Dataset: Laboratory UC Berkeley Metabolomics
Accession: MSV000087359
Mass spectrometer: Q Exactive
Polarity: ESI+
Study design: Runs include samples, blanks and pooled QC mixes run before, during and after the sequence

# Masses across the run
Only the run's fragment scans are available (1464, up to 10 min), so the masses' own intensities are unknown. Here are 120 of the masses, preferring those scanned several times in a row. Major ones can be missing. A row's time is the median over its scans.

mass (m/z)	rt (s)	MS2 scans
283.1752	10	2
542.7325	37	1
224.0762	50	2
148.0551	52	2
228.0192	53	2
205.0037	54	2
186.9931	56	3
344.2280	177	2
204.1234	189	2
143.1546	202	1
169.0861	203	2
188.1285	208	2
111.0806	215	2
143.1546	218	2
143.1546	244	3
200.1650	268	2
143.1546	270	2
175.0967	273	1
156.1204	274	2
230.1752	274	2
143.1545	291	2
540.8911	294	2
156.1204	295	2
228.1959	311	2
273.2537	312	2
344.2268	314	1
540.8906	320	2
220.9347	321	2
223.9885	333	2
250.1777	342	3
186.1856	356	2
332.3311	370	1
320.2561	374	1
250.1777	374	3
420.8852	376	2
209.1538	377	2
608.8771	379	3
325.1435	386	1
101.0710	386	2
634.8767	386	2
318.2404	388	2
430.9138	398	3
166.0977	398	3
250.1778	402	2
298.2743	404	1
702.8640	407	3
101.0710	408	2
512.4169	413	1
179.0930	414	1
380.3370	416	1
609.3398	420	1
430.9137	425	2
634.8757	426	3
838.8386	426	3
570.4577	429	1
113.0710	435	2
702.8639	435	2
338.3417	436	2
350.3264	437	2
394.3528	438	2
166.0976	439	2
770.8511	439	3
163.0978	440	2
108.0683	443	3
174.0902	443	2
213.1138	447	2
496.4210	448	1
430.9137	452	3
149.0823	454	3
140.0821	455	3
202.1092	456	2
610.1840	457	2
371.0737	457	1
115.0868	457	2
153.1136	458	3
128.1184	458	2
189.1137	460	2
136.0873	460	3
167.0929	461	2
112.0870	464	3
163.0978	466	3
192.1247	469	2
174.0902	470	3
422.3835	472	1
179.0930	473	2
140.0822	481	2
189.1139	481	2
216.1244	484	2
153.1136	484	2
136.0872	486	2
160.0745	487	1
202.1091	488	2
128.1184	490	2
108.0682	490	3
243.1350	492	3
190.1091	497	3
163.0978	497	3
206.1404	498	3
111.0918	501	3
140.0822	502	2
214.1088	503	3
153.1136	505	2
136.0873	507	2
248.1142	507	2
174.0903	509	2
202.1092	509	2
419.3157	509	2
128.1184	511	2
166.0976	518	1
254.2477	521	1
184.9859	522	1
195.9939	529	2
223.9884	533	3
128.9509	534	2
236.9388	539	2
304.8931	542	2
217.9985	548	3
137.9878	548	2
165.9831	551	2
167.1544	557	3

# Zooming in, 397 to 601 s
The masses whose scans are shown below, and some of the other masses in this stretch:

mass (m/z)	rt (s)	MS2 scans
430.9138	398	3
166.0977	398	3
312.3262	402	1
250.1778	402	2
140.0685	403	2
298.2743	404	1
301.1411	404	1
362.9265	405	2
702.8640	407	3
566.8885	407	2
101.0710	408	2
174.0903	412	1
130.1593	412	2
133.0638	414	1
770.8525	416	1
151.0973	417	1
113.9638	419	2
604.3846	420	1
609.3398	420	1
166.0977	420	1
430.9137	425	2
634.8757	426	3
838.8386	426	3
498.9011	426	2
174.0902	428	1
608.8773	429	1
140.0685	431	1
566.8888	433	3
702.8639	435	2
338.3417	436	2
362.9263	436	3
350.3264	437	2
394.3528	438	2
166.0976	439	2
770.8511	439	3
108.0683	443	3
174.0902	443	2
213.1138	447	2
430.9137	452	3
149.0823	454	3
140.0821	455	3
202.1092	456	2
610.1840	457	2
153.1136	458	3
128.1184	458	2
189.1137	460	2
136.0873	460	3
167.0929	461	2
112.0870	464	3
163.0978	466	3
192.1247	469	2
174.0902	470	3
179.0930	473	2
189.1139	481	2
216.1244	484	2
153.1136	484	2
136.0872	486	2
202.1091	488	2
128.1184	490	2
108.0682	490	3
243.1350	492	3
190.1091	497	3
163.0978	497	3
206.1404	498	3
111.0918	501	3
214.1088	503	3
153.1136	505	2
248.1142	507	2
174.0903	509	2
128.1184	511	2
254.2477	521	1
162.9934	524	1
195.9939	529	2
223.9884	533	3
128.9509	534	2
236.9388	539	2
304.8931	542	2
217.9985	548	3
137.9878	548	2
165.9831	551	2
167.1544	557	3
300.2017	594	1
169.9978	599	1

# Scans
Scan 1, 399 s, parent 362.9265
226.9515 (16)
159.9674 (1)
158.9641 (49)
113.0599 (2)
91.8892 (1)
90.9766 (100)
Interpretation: Likely salt cluster ion.

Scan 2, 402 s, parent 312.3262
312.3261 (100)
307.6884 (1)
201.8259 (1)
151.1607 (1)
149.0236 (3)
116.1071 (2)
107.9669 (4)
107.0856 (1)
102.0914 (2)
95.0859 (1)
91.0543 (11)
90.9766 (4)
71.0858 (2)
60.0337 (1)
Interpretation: Tentative composition C20H42NO+. A better scan would help confirm this.

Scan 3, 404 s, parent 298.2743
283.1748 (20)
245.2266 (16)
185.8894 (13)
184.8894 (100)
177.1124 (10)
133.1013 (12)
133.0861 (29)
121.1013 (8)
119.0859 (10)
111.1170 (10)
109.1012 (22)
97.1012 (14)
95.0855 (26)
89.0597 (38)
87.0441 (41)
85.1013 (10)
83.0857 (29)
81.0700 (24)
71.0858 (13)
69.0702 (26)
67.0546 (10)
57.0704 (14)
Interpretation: Fragments: 109.1012 C8H13+, 95.0855 C7H11+, 87.0441 C4H7O2+, 83.0857 C6H11+, 81.0700 C6H9+, 69.0702 C5H9+. Composition C18H36NO2+; not identified further.

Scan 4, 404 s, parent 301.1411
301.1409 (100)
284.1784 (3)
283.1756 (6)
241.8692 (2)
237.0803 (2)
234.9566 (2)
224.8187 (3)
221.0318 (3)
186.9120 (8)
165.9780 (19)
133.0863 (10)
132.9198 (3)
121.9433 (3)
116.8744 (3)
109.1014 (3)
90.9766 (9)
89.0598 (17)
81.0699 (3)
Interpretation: Assigned product ions: 109.1014 C8H13+, 81.0699 C6H9+. Tentative composition C16H22NaO4+.

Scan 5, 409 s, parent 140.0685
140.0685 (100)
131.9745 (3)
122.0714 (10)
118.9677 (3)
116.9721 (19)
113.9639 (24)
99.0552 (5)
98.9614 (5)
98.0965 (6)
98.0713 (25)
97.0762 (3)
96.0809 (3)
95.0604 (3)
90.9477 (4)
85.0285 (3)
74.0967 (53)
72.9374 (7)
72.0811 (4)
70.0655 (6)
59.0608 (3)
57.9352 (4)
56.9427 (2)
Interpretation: Low-mass fragments fit 99.0552 C4H7N2O+, 95.0604 C5H7N2+, 72.0811 C4H10N+, 70.0655 C4H8N+.

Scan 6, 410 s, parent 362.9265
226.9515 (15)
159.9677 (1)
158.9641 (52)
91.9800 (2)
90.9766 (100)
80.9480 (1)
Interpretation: Likely salt cluster ion.

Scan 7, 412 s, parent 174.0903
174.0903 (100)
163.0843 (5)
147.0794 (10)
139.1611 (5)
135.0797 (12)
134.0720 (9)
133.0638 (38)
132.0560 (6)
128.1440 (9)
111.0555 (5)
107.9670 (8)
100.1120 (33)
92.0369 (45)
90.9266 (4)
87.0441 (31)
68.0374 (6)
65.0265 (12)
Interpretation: Precursor loses HCN to 147.0794. Low-mass fragments fit 100.1120 C6H14N+.

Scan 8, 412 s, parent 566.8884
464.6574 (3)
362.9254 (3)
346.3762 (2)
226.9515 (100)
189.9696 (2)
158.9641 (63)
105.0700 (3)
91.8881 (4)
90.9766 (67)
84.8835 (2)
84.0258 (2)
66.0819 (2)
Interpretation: Likely salt cluster ion.

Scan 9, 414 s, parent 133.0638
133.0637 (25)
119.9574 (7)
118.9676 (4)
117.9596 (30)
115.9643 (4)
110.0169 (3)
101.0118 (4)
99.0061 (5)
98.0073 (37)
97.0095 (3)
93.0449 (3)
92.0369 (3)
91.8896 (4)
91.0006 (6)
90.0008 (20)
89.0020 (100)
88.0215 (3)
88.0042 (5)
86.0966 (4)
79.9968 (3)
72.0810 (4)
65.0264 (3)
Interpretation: Tentative composition C9H9O+. The call may need more than this one scan.
Structure candidates for C9H10O2 [M+H-H2O]+, most likely first:
- 2,4-dimethylbenzoic acid, Cc1ccc(C(=O)O)c(C)c1 (0.04)
- 3,4-Dimethylbenzoic acid, Cc1ccc(C(=O)O)cc1C (0.04)
- 3,5-dimethylbenzoic acid, Cc1cc(C)cc(C(=O)O)c1 (0.03)
- not listed (0.89)

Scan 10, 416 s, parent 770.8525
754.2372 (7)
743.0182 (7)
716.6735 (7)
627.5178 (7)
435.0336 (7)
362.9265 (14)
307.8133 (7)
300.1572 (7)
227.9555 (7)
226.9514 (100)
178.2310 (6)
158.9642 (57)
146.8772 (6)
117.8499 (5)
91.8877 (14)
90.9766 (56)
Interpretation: Likely salt cluster ion. A better scan would help confirm this.

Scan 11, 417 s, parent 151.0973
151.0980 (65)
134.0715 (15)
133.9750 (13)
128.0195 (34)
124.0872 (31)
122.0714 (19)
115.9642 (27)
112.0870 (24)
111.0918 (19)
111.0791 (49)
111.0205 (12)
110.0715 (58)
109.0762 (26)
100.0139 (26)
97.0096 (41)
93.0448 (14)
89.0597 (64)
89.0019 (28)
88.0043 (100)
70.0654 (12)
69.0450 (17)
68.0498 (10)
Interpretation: Precursor loses NH3 to 134.0715, HCN to 124.0872. Composition C7H11N4+; not identified further. A better scan would help confirm this.

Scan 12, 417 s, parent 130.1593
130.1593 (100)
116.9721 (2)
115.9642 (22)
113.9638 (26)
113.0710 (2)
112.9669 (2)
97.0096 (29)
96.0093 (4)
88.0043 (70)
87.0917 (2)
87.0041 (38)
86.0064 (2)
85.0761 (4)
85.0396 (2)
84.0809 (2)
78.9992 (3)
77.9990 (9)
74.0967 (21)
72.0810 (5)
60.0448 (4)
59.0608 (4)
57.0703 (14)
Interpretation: Precursor loses C4H8 to 74.0967. Tentative composition C8H20N+. May be an in-source fragment. Much of the strong signal is not assigned to this ion.

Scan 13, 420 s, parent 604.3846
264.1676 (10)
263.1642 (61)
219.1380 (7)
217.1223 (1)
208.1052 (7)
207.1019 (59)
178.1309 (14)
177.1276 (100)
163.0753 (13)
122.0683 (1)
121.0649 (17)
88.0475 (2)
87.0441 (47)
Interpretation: Peaks explained: 263.1642 C16H23O3+, 207.1019 C12H15O3+, 177.1276 C12H17O+, 87.0441 C4H7O2+. Likely Cc1cc(CCC(=O)OCCOCCOCCOC(=O)CCc2cc(C)c(O)c(C(C)(C)C)c2)cc(C(C)(C)C)c1O (C34H50O8, [M+NH4]+). Class: Benzene and substituted derivatives.
Structure candidates for C34H50O8 [M+NH4]+, most likely first:
- Cc1cc(CCC(=O)OCCOCCOCCOC(=O)CCc2cc(C)c(O)c(C(C)(C)C)c2)cc(C(C)(C)C)c1O (0.85)
- not listed (0.15)

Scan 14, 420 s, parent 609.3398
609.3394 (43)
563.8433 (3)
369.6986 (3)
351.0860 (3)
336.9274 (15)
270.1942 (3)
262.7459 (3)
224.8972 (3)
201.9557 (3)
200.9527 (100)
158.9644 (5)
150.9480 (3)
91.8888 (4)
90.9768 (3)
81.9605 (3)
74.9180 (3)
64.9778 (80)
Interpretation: Elutes with scan 13, and the two masses fit one molecule, C34H50O8, as [M+NH4]+ there and [M+Na]+ here. That would make the ion C34H50NaO8+.

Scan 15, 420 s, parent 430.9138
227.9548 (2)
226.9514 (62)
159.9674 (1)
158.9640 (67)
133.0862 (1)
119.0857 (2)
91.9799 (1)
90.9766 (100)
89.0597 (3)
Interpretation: Likely salt cluster ion.

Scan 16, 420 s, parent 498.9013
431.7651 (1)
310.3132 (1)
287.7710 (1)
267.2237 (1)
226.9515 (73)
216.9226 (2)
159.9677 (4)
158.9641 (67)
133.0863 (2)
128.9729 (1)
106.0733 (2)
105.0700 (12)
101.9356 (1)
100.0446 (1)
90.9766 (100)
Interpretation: Likely salt cluster ion.

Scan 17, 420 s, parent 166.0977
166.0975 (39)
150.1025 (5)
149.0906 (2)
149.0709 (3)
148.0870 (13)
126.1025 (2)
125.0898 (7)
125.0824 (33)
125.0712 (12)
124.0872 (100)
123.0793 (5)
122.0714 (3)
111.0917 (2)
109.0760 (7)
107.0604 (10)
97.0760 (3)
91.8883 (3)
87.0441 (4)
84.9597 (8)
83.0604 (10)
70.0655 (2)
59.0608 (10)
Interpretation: Precursor loses H2O to 148.0870, C2H2O to 124.0872. Fragment formulas: 148.0870 C8H10N3+, 125.0712 C6H9N2O+, 124.0872 C6H10N3+. C8H12N3O+; most likely C8H11N3O as [M+H]+. No structure assigned.
Structure candidates for C8H11N3O [M+H]+, most likely first:
- N-(2,5-dimethylpyrimidin-4-yl)acetamide, CC(=O)Nc1nc(C)ncc1C (in silico) (0.09)
- CC(=O)Nc1cnc(C)nc1C (in silico) (0.04)
- CC(=O)Nc1nc(C)cnc1C (in silico) (0.04)
- not listed (0.83)

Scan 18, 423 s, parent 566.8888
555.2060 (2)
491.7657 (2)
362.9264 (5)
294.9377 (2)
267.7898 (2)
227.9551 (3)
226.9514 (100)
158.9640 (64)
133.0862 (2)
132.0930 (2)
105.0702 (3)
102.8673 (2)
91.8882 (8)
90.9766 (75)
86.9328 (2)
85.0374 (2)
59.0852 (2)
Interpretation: Likely salt cluster ion.

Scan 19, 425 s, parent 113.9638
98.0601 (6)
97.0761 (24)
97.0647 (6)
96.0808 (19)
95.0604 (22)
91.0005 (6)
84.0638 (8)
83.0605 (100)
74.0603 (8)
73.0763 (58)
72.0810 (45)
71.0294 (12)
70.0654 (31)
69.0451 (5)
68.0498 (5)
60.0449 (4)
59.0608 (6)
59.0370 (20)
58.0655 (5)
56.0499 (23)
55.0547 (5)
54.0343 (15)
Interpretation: Unknown.

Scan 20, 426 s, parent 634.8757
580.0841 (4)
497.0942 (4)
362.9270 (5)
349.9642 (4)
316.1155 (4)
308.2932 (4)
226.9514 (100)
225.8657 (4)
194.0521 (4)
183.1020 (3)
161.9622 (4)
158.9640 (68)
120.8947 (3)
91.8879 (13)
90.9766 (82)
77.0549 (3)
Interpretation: Likely salt cluster ion.

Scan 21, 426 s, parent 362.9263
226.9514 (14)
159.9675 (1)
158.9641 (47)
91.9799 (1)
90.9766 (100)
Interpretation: Likely salt cluster ion.

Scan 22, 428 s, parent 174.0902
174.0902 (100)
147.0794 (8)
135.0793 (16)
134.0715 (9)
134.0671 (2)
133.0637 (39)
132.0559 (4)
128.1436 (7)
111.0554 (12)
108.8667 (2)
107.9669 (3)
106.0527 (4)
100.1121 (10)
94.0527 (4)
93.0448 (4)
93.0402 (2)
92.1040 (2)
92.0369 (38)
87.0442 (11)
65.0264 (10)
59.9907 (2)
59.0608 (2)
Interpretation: Precursor loses HCN to 147.0794. Low-mass fragments fit 100.1121 C6H14N+.

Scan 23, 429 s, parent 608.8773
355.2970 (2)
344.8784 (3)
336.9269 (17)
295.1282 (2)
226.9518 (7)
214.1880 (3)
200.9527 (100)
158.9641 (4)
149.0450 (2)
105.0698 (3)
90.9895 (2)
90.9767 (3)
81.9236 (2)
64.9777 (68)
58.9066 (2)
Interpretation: Likely inorganic or metal-containing ion.

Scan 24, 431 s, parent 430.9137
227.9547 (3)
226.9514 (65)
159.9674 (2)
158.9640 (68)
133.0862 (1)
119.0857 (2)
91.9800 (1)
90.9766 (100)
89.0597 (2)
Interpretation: Likely salt cluster ion.

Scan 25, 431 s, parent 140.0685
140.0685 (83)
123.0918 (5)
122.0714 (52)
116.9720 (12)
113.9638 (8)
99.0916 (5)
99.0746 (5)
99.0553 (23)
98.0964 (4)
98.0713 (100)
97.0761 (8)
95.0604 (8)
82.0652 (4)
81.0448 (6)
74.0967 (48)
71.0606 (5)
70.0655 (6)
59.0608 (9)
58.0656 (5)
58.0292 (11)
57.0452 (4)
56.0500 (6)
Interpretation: Low-mass fragments fit 99.0553 C4H7N2O+, 95.0604 C5H7N2+, 59.0608 C2H7N2+, 58.0292 C2H4NO+, 56.0500 C3H6N+.

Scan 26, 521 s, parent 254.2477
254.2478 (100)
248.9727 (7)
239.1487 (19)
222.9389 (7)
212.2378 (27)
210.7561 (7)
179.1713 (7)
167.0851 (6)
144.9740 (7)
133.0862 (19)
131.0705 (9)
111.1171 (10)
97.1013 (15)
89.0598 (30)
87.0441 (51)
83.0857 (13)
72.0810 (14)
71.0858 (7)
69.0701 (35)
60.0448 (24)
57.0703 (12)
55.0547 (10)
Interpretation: Precursor loses C2H2O to 212.2378. Composition C16H32NO+; not identified further. A better scan would help confirm this.

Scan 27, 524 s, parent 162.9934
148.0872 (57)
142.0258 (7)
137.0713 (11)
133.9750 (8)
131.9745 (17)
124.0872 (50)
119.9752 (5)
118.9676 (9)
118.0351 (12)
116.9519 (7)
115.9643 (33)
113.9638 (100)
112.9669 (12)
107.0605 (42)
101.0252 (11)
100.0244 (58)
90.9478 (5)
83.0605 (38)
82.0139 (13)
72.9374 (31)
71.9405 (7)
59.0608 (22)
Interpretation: Unassigned.

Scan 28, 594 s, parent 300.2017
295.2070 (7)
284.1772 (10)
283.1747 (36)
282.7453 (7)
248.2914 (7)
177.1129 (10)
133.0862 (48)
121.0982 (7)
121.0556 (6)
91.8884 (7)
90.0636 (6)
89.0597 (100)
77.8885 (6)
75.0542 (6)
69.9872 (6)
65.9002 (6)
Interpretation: Precursor loses NH3 to 283.1747. Likely Hexaethylene glycol, OCCOCCOCCOCCOCCOCCO (C12H26O7, [M+NH4]+). Class: Organooxygen compounds. A better scan would help confirm this.
Structure candidates for C12H26O7 [M+NH4]+, most likely first:
- Hexaethylene glycol, OCCOCCOCCOCCOCCOCCO (0.89)
- not listed (0.11)

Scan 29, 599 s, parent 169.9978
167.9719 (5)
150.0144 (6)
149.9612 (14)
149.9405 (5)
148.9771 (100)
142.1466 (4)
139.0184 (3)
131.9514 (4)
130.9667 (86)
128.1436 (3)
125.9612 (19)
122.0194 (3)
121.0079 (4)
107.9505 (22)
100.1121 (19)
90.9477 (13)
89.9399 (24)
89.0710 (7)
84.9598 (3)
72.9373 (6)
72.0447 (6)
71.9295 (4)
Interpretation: Likely inorganic or metal-containing ion.

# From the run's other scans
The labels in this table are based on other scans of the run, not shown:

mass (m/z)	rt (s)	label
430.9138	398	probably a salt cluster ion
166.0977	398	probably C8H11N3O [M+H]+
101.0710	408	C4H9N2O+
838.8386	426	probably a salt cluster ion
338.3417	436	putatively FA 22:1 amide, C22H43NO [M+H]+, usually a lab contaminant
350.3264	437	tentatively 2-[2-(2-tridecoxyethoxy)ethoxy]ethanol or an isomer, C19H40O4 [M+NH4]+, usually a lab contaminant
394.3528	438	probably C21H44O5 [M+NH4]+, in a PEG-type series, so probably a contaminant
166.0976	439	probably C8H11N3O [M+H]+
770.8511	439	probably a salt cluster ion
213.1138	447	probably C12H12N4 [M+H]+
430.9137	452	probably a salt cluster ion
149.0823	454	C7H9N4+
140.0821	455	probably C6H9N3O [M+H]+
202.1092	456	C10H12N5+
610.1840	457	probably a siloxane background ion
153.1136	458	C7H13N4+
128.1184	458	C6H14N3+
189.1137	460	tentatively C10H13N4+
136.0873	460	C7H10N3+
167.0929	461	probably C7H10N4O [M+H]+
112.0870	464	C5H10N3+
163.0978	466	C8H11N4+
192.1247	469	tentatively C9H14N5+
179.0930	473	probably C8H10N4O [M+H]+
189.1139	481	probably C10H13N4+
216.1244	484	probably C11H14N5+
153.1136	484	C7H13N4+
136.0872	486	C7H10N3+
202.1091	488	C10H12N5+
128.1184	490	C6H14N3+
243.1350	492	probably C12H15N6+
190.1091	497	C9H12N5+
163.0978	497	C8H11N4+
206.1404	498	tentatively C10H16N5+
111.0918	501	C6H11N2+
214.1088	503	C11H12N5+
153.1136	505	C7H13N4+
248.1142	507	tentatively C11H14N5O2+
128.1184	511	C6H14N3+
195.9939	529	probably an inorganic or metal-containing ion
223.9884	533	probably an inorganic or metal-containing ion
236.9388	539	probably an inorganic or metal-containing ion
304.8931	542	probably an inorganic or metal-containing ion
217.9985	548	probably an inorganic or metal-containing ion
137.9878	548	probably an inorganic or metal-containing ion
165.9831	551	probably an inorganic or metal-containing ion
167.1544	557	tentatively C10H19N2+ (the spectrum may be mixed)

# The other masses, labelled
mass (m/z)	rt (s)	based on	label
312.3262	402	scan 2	tentatively C20H42NO+
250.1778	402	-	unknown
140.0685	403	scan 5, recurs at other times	unknown (perhaps background, or a peak's tail)
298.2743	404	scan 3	C18H36NO2+
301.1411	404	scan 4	tentatively C16H22NaO4+
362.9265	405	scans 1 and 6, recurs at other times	probably a salt cluster ion (perhaps background, or a peak's tail)
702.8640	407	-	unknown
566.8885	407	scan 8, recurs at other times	probably a salt cluster ion (perhaps background, or a peak's tail)
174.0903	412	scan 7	unknown
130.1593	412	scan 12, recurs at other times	tentatively C8H20N+ (the spectrum may be mixed) (perhaps background, or a peak's tail)
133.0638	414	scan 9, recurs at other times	tentatively C9H9O+ (perhaps background, or a peak's tail)
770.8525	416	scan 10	probably a salt cluster ion
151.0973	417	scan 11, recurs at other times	probably C7H11N4+ (perhaps background, or a peak's tail)
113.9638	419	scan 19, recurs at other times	unknown (perhaps background, or a peak's tail)
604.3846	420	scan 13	likely Cc1cc(CCC(=O)OCCOCCOCCOC(=O)CCc2cc(C)c(O)c(C(C)(C)C)c2)cc(C(C)(C)C)c1O, C34H50O8 [M+NH4]+, usually a lab contaminant
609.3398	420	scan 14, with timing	probably [M+Na]+ of the molecule that gives 604.3846 (C34H50O8), usually a lab contaminant
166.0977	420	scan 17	probably C8H11N3O [M+H]+
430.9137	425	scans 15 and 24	probably a salt cluster ion
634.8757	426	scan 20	probably a salt cluster ion
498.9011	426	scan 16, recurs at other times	probably a salt cluster ion (perhaps background, or a peak's tail)
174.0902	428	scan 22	unknown
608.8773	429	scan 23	probably an inorganic or metal-containing ion
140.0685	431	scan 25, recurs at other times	unknown (perhaps background, or a peak's tail)
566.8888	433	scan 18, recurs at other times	probably a salt cluster ion (perhaps background, or a peak's tail)
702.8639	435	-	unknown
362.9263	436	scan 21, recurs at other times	probably a salt cluster ion (perhaps background, or a peak's tail)
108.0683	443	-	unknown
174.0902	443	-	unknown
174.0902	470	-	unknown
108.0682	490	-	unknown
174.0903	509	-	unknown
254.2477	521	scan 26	probably C16H32NO+
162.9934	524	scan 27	unknown
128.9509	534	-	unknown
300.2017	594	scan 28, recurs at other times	likely Hexaethylene glycol, C12H26O7 [M+NH4]+, usually a lab contaminant (perhaps background, or a peak's tail)
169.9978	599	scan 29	probably an inorganic or metal-containing ion

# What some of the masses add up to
- At 420 s, 2 masses probably come from one molecule, likely Cc1cc(CCC(=O)OCCOCCOCCOC(=O)CCc2cc(C)c(O)c(C(C)(C)C)c2)cc(C(C)(C)C)c1O (C34H50O8), usually a lab contaminant: 604.3846 [M+NH4]+ and 609.3398 [M+Na]+.